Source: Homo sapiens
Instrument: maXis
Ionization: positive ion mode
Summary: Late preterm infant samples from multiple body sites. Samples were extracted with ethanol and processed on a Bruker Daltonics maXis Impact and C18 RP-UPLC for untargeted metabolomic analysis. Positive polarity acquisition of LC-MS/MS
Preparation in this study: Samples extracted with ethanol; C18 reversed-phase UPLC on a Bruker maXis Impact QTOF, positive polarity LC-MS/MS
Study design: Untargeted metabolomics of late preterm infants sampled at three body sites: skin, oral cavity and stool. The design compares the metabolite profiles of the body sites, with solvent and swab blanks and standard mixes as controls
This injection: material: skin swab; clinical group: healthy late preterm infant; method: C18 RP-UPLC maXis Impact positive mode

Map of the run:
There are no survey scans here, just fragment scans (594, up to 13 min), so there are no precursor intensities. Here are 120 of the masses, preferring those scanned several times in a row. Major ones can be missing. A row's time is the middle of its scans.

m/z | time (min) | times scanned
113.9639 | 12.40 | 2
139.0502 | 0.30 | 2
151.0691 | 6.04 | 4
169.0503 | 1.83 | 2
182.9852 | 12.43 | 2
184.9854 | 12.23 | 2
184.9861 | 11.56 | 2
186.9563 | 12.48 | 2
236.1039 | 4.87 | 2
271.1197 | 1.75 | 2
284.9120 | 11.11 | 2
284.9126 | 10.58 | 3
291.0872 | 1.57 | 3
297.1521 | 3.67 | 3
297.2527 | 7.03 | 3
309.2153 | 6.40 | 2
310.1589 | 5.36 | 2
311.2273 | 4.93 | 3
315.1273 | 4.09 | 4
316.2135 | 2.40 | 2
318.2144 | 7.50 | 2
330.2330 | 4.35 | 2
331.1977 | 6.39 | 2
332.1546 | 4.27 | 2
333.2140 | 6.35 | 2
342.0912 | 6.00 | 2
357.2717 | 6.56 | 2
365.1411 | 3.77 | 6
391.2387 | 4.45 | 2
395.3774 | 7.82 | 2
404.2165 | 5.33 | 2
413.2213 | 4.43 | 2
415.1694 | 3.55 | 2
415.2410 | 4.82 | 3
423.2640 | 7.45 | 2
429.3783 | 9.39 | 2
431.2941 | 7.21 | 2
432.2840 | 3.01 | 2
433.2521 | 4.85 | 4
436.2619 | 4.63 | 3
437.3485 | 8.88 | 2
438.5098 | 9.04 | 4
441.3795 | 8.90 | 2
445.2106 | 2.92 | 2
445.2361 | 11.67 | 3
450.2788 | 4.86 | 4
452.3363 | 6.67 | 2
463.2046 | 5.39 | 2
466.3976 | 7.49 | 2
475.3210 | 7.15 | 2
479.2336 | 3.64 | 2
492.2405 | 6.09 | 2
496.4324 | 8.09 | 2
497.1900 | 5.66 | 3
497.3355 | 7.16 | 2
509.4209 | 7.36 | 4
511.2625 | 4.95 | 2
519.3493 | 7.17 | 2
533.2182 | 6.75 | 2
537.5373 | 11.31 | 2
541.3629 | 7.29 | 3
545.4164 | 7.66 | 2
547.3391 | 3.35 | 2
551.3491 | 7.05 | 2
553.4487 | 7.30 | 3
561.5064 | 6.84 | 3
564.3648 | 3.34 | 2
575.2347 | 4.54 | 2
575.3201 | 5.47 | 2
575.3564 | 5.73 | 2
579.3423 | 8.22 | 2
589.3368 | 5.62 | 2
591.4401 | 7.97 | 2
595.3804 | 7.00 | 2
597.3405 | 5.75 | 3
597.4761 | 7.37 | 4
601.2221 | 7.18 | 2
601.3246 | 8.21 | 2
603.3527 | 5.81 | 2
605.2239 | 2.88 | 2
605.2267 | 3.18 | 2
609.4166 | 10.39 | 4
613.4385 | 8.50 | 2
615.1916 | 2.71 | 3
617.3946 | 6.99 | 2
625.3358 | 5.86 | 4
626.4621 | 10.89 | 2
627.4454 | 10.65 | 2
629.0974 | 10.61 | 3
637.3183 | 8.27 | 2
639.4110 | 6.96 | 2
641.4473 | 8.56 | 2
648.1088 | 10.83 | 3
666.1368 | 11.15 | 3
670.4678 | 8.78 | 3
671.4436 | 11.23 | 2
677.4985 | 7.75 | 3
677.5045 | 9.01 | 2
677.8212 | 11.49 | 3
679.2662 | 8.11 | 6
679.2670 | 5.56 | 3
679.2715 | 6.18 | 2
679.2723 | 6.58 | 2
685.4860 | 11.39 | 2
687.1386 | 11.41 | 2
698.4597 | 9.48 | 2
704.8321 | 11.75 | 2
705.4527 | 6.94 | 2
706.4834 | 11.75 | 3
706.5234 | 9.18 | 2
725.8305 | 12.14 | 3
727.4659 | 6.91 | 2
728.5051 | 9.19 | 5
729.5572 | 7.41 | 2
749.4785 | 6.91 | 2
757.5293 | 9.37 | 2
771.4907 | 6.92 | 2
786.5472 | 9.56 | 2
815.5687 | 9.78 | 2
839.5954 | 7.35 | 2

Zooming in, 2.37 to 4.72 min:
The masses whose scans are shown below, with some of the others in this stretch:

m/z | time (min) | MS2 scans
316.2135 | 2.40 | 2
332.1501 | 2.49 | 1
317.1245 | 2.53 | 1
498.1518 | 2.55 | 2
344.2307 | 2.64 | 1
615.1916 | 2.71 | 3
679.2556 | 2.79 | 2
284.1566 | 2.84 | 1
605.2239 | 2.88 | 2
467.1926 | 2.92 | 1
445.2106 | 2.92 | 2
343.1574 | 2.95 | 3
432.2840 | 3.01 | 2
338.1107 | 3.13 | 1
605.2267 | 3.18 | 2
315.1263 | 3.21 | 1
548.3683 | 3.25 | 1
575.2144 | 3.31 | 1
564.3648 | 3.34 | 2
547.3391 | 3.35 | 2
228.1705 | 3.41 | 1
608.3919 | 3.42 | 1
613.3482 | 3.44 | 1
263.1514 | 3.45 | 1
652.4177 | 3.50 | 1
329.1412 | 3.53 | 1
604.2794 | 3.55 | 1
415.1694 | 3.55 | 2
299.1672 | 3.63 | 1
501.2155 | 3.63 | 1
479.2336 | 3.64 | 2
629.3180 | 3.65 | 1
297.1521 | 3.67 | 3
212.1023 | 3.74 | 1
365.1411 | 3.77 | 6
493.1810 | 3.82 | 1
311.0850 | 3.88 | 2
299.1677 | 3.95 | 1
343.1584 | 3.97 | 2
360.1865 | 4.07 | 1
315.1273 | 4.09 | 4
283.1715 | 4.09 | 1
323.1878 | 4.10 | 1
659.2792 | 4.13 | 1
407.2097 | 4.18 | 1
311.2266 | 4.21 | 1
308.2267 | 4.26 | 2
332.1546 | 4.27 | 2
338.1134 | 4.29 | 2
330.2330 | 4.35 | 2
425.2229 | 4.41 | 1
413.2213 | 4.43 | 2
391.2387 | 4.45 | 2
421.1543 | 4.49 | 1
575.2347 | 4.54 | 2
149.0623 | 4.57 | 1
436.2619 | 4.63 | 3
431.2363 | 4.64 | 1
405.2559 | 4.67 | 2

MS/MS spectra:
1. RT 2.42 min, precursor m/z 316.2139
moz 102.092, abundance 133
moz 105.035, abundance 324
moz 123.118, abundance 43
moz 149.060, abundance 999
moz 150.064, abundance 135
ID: Ion C16H30NO5+, likely [M+H]+ of C16H29NO5; structure open. A better scan would help confirm this. Confidence 0.78.
Structure candidates for C16H29NO5 [M+H]+, most likely first: 0.09 COC(=O)CCC(=O)OCCN1C(C)(C)CC(O)CC1(C)C; 0.03 CC1(C)CC(OC(=O)CCCC(=O)O)CC(C)(C)N1CCO (in silico); 0.88 other
Fragment ions: 102.092 = C5H12NO+; 105.035 = C7H5O+; 123.118 = C9H15+; 149.060 = C9H9O2+

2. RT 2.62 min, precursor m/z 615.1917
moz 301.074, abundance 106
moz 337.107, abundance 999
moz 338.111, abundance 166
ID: Ion formula probably C26H40NaO11S2+. This ion alone may not settle the call. Confidence 0.64.

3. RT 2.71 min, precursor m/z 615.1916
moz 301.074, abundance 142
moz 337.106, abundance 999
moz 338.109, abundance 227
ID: Not annotated.

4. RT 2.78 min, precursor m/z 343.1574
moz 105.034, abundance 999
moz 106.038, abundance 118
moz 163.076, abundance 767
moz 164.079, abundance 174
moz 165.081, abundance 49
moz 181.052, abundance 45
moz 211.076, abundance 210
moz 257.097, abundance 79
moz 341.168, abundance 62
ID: [M+H]+ of C20H22O5; best candidate, uncertain: Di(propylene glycol) dibenzoate, CC(COCC(C)OC(=O)c1ccccc1)OC(=O)c1ccccc1. Confidence 0.59.
Structure candidates for C20H22O5 [M+H]+, most likely first: 0.59 Di(propylene glycol) dibenzoate, CC(COCC(C)OC(=O)c1ccccc1)OC(=O)c1ccccc1; 0.11 2-(2-benzoyloxypropoxy)propyl benzoate, CC(COC(=O)c1ccccc1)OCC(C)OC(=O)c1ccccc1; 0.10 3-(3-benzoyloxypropoxy)propyl benzoate, O=C(OCCCOCCCOC(=O)c1ccccc1)c1ccccc1; 0.09 2-(1-benzoyloxypropan-2-yloxy)propyl benzoate, CC(COC(=O)c1ccccc1)OC(C)COC(=O)c1ccccc1; 0.11 other
Fragment ions: 105.034 = C7H5O+; 163.076 = C10H11O2+; 181.052 = C9H9O4+; 211.076 = C14H11O2+; 257.097 = C19H13O+

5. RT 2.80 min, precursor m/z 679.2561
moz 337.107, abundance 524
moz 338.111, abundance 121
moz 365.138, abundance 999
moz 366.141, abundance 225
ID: Tentative formulas, best first: C33H43O15+, score 0.20; C28H43N2O17+, score 0.10.

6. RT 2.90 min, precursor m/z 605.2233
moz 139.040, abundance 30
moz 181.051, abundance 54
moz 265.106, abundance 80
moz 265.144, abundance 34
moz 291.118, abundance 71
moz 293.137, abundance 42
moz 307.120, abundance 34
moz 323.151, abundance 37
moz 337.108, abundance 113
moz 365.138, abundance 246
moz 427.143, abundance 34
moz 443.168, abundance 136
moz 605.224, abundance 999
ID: Tentative formulas, best first: C30H37O13+, score 0.49. Losses from the precursor: C6H10O5 to 443.168.

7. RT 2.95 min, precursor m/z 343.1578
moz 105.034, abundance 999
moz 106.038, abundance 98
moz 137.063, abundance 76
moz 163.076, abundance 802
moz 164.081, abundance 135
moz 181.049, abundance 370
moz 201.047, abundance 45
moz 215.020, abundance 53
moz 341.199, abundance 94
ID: [M+H]+ of C20H22O5; best candidate, uncertain: Di(propylene glycol) dibenzoate, CC(COCC(C)OC(=O)c1ccccc1)OC(=O)c1ccccc1. Confidence 0.59.
Structure candidates for C20H22O5 [M+H]+, most likely first: 0.59 Di(propylene glycol) dibenzoate, CC(COCC(C)OC(=O)c1ccccc1)OC(=O)c1ccccc1; 0.11 2-(2-benzoyloxypropoxy)propyl benzoate, CC(COC(=O)c1ccccc1)OCC(C)OC(=O)c1ccccc1; 0.10 3-(3-benzoyloxypropoxy)propyl benzoate, O=C(OCCCOCCCOC(=O)c1ccccc1)c1ccccc1; 0.09 2-(1-benzoyloxypropan-2-yloxy)propyl benzoate, CC(COC(=O)c1ccccc1)OC(C)COC(=O)c1ccccc1; 0.11 other
Fragment ions: 105.034 = C7H5O+; 163.076 = C10H11O2+; 181.049 = C9H9O4+

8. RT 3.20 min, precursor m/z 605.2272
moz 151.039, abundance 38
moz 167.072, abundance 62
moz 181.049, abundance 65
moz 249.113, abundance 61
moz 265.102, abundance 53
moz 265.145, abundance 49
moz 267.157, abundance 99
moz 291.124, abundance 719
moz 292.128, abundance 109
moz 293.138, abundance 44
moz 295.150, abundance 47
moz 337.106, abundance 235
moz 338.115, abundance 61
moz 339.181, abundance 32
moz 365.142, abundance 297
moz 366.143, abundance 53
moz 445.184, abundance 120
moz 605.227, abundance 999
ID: Ion formula probably C28H38NaO13+. Confidence 0.51.
Structure candidates for C28H38O13 [M+Na]+, most likely first: 0.21 Lyoniresinol 9'-glucoside, COc1cc(C2c3c(cc(OC)c(O)c3OC)CC(CO)C2COC2OC(CO)C(O)C(O)C2O)cc(OC)c1O; 0.79 other
Fragment ions: 151.039 = C8H7O3+; 167.072 = C9H11O3+; 265.145 = C15H21O4+; 337.106 = C18H18NaO5+; 605.227 = C28H38NaO13+ precursor

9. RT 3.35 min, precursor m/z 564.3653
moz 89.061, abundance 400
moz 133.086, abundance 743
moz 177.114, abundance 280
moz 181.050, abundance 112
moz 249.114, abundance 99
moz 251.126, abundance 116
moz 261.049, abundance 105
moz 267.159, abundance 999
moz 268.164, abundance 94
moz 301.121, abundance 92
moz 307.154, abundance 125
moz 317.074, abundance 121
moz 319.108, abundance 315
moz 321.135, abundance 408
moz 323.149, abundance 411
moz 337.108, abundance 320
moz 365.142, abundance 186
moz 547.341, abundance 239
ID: Ion formula probably C24H54NO13+. A better scan would help confirm this. Confidence 0.84.
Fragment ions: 89.061 = C4H9O2+; 133.086 = C6H13O3+; 177.114 = C8H17O4+; 181.050 = C9H9O4+; 249.114 = C14H17O4+; 251.126 = C14H19O4+; 267.159 = C15H23O4+; 307.154 = C17H23O5+

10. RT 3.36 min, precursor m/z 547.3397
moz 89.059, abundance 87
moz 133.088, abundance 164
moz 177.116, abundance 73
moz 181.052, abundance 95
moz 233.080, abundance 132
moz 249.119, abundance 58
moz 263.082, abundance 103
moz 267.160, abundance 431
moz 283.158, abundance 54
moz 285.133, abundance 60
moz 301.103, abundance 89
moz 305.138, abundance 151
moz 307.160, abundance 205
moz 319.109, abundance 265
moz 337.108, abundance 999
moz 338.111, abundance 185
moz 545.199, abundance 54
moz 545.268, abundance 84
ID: Ion formula C24H51O13+; adduct and structure open. A better scan would help confirm this. Much of the strong signal is not assigned to this ion.

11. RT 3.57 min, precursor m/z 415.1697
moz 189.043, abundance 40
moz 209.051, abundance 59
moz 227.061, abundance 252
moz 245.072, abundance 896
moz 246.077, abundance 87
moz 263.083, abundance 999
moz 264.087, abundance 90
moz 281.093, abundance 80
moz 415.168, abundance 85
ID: Tentative formulas, best first: C22H27N2O4S+, score 0.38.

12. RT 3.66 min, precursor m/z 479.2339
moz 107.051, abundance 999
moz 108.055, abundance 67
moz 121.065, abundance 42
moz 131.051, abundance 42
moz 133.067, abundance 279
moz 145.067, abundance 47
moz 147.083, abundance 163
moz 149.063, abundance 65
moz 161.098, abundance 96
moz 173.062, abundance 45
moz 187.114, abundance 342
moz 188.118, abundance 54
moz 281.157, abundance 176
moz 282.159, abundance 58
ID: Ion C25H35O9+, likely [M+H]+ of C25H34O9; structure open. A better scan would help confirm this. Confidence 0.84.
Structure candidates for C25H34O9 [M+H]+, most likely first: 0.48 OCC1OC(OC(CCc2ccc(O)cc2)CC(O)CCc2ccc(O)cc2)C(O)C(O)C1O; 0.04 OCC1OC(OC(CCCCc2ccc(O)c(O)c2)CCc2ccc(O)cc2)C(O)C(O)C1O; 0.48 other
Fragment ions: 107.051 = C7H7O+; 121.065 = C8H9O+; 131.051 = C9H7O+; 133.067 = C9H9O+; 145.067 = C10H9O+; 147.083 = C10H11O+; 161.098 = C11H13O+; 187.114 = C13H15O+

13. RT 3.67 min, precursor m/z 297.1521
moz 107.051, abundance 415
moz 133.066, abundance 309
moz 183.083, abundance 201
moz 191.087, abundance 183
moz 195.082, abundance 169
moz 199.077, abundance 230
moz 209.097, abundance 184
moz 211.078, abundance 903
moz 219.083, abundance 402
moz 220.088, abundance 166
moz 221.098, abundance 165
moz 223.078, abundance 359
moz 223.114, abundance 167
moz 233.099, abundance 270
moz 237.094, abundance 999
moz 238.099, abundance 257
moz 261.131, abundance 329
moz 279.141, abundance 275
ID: Reads as metal adduct ion. Confidence 0.77.

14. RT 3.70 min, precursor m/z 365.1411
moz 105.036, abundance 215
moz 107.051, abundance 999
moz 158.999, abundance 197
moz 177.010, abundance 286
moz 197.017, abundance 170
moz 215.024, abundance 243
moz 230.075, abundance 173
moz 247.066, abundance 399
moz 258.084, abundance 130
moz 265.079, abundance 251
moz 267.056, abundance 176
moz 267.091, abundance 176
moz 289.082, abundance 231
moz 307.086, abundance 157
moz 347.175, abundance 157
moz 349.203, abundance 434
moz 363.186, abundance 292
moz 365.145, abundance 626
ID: Ion formula probably C20H22NaO5+. A better scan would help confirm this.

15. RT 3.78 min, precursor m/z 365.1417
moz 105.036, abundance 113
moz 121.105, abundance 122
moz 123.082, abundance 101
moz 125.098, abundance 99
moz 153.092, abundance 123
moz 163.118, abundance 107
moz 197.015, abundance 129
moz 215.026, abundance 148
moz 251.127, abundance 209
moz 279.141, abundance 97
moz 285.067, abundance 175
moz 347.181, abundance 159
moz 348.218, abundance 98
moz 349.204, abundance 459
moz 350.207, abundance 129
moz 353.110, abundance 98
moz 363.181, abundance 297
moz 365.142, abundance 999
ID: Losses from the precursor: C3H2O3 to 279.141. Small ions: 125.098 C8H13O+.

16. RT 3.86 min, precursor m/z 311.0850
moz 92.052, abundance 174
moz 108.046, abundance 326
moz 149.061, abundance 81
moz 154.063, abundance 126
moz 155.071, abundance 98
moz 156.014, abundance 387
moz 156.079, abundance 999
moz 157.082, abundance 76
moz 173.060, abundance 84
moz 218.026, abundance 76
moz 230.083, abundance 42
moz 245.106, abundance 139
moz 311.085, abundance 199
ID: Tentatively Sulfadimethoxine, COc1cc(NS(=O)(=O)c2ccc(N)cc2)nc(OC)n1 or a related isomer (C12H14N4O4S, [M+H]+). A better scan would help confirm this. Confidence 0.61.
Structure candidates for C12H14N4O4S [M+H]+, most likely first: 0.24 Sulfadimethoxine, COc1cc(NS(=O)(=O)c2ccc(N)cc2)nc(OC)n1; 0.07 Sulfadoxine, COc1ncnc(NS(=O)(=O)c2ccc(N)cc2)c1OC; 0.03 sulphamoprine, COc1cc(OC)nc(NS(=O)(=O)c2ccc(N)cc2)n1; 0.66 other
Fragment ions: 92.052 = C3H10NS+; 108.046 = C6H6NO+; 149.061 = C9H9O2+; 155.071 = C8H11O3+; 245.106 = C12H13N4O2+ (H2O2S lost)

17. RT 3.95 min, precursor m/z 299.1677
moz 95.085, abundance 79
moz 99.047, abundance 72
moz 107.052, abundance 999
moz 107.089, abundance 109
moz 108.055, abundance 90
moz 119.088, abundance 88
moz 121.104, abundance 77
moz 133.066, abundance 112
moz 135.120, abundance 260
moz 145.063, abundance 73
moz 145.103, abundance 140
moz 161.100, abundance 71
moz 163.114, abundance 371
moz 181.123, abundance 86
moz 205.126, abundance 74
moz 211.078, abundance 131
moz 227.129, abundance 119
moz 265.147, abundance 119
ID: Ion formula C19H23O3+; adduct and structure open. A better scan would help confirm this. Much of the strong signal is not assigned to this ion.

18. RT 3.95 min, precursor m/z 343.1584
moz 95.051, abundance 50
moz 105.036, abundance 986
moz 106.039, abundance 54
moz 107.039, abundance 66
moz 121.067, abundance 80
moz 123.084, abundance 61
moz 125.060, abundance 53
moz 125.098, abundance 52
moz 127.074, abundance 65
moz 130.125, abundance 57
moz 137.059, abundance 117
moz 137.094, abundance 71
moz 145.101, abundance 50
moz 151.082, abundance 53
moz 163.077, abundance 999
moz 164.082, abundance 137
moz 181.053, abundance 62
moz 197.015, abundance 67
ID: Ion formula C20H23O5+; adduct and structure open. A better scan would help confirm this.

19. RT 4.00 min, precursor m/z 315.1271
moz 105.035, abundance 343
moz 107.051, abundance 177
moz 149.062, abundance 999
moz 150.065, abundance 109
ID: Ion formula probably C18H19O5+. Much of the strong signal is not assigned to this ion.

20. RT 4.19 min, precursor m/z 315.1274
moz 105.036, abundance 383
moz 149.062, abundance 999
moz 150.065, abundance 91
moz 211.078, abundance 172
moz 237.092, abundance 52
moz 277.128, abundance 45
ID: Likely Diethylene glycol dibenzoate, O=C(OCCOCCOC(=O)c1ccccc1)c1ccccc1 or a close isomer (C18H18O5, [M+H]+). Confidence 0.87.
Structure candidates for C18H18O5 [M+H]+, most likely first: 0.47 Diethylene glycol dibenzoate, O=C(OCCOCCOC(=O)c1ccccc1)c1ccccc1; 0.53 other
Fragment ions: 149.062 = C9H9O2+; 237.092 = C16H13O2+ (C2H6O3 lost)

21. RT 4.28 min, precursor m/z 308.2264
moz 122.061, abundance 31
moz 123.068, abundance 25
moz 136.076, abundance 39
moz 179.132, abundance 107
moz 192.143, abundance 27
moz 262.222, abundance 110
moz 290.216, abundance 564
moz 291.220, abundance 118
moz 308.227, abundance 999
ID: Tentative formulas, best first: C15H34NO3S+, score 0.20. Losses from the precursor: H2O to 290.216, CH2O2 to 262.222.

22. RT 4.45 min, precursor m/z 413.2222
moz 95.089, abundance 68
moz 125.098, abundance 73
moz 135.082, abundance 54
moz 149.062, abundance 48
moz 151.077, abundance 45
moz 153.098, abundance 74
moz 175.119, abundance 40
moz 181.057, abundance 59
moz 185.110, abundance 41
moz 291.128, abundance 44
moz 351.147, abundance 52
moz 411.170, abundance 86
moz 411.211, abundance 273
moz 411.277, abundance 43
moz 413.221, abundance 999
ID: Ion formula probably C21H33O8+. A better scan would help confirm this.

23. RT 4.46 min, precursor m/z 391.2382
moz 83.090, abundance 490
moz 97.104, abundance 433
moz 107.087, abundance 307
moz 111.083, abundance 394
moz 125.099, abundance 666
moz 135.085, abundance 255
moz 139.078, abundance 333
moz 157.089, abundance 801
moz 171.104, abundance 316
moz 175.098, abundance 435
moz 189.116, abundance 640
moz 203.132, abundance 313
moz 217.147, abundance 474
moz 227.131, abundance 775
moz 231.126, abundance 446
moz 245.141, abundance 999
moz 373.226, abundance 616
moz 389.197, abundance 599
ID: Losses from the precursor: H2O to 373.226. Small ions: 107.087 C8H11+.

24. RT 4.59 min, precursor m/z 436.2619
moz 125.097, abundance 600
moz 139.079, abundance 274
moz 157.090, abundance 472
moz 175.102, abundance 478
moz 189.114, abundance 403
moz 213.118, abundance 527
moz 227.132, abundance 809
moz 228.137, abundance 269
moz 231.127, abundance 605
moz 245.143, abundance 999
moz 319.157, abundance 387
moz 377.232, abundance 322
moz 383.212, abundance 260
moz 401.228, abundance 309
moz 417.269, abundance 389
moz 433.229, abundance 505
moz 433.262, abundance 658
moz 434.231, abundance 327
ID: Losses from the precursor: H2O + NH3 to 401.228.

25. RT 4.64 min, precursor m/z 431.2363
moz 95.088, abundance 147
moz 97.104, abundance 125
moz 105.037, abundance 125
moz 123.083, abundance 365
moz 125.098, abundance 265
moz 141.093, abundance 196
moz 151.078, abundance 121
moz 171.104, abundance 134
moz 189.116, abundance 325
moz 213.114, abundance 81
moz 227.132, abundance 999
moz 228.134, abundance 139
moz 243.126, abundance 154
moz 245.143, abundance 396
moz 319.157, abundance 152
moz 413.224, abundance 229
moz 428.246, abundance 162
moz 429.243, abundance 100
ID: Losses from the precursor: H2O to 413.224. Small ions: 141.093 C8H13O2+.

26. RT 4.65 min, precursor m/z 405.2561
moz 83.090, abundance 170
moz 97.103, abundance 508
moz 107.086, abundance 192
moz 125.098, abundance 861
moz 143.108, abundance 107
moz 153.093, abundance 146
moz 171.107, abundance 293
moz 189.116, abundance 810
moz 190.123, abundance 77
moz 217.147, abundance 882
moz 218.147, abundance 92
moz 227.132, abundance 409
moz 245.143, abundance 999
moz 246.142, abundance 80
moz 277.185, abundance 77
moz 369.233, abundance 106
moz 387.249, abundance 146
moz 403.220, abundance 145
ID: Losses from the precursor: 2 H2O to 369.233. Small ions: 97.103 C7H13+.

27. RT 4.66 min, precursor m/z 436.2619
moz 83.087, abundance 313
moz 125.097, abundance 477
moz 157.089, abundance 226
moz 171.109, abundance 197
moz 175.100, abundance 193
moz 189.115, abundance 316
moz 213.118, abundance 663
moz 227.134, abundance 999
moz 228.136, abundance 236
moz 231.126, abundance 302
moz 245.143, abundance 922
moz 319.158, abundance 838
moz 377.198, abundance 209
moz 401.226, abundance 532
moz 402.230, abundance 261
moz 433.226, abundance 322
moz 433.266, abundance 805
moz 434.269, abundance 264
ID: Losses from the precursor: H2O + NH3 to 401.226. Small ions: 83.087 C6H11+.

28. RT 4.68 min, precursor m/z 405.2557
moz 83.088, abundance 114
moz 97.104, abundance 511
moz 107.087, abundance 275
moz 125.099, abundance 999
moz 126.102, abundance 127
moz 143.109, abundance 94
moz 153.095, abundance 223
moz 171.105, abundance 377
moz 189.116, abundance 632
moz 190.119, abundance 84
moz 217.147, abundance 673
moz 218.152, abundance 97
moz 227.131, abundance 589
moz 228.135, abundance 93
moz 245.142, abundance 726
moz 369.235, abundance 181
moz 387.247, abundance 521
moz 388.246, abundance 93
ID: Losses from the precursor: H2O to 387.247, 2 H2O to 369.235. Small ions: 107.087 C8H11+.

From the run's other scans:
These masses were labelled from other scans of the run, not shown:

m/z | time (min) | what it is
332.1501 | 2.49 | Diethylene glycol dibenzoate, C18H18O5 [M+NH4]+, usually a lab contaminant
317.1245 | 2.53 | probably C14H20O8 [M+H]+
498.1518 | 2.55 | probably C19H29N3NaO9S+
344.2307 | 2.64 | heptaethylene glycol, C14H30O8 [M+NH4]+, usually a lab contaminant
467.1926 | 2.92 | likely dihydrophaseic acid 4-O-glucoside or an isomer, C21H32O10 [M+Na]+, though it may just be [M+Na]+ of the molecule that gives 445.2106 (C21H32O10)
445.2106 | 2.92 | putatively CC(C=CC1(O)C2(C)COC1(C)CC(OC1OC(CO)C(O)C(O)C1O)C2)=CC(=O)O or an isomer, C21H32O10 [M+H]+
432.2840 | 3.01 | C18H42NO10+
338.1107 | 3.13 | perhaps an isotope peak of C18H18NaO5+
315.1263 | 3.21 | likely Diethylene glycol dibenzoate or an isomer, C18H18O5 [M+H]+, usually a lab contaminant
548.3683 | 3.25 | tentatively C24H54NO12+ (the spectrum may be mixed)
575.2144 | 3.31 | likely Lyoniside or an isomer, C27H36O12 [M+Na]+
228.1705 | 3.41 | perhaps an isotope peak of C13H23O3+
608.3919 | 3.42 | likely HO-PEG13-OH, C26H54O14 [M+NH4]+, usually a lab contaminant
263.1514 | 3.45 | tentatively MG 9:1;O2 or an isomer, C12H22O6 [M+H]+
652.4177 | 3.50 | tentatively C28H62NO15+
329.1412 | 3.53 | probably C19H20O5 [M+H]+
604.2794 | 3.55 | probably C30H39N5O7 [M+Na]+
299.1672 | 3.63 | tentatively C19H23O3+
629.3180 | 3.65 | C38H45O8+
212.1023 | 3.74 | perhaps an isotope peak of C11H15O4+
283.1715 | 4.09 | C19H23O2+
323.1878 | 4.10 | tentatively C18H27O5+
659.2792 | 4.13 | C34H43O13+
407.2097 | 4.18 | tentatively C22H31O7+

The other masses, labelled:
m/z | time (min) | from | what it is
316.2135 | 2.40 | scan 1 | probably C16H29NO5 [M+H]+
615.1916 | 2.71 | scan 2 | tentatively C26H40NaO11S2+
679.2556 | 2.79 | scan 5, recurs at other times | unlabelled (perhaps background, or a peak's tail)
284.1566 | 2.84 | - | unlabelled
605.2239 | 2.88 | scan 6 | unlabelled
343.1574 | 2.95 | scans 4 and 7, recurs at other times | tentatively Di(propylene glycol) dibenzoate, C20H22O5 [M+H]+, usually a lab contaminant (perhaps background, or a peak's tail)
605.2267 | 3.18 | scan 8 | tentatively C28H38NaO13+
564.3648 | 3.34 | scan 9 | tentatively C24H54NO13+
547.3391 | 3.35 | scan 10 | probably C24H51O13+ (the spectrum may be mixed)
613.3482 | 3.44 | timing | probably [M+Na]+ of the molecule that gives 608.3919 (likely HO-PEG13-OH), usually a lab contaminant
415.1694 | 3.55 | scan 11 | unlabelled
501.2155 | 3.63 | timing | probably [M+Na]+ of the molecule that gives 479.2336 (C25H34O9)
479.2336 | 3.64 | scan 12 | probably C25H34O9 [M+H]+
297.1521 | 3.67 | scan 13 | probably a metal adduct ion
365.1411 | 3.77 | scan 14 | tentatively C20H22NaO5+
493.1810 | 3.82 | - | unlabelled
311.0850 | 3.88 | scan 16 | tentatively Sulfadimethoxine or an isomer, C12H14N4O4S [M+H]+, often an added standard
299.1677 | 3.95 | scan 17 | probably C19H23O3+ (the spectrum may be mixed)
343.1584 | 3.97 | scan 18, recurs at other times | probably C20H23O5+ (perhaps background, or a peak's tail)
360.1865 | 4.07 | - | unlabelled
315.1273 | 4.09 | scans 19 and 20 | likely Diethylene glycol dibenzoate or an isomer, C18H18O5 [M+H]+, usually a lab contaminant
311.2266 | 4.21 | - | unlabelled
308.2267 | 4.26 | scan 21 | unlabelled
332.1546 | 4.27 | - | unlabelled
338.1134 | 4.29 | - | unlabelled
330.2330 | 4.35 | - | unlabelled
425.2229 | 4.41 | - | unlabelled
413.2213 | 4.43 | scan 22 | tentatively C21H33O8+
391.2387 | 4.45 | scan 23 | unlabelled
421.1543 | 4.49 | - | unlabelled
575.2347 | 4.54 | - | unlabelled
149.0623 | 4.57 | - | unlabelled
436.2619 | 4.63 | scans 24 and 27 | unlabelled
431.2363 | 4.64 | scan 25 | unlabelled
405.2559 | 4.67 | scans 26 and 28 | unlabelled

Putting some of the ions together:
- At 3.42 min, 2 masses probably come from one molecule, likely HO-PEG13-OH (C26H54O14), usually a lab contaminant: 608.3919 [M+NH4]+ and 613.3482 [M+Na]+.
- At 3.64 min, 2 masses probably come from one molecule, C25H34O9: 479.2336 [M+H]+ and 501.2155 [M+Na]+.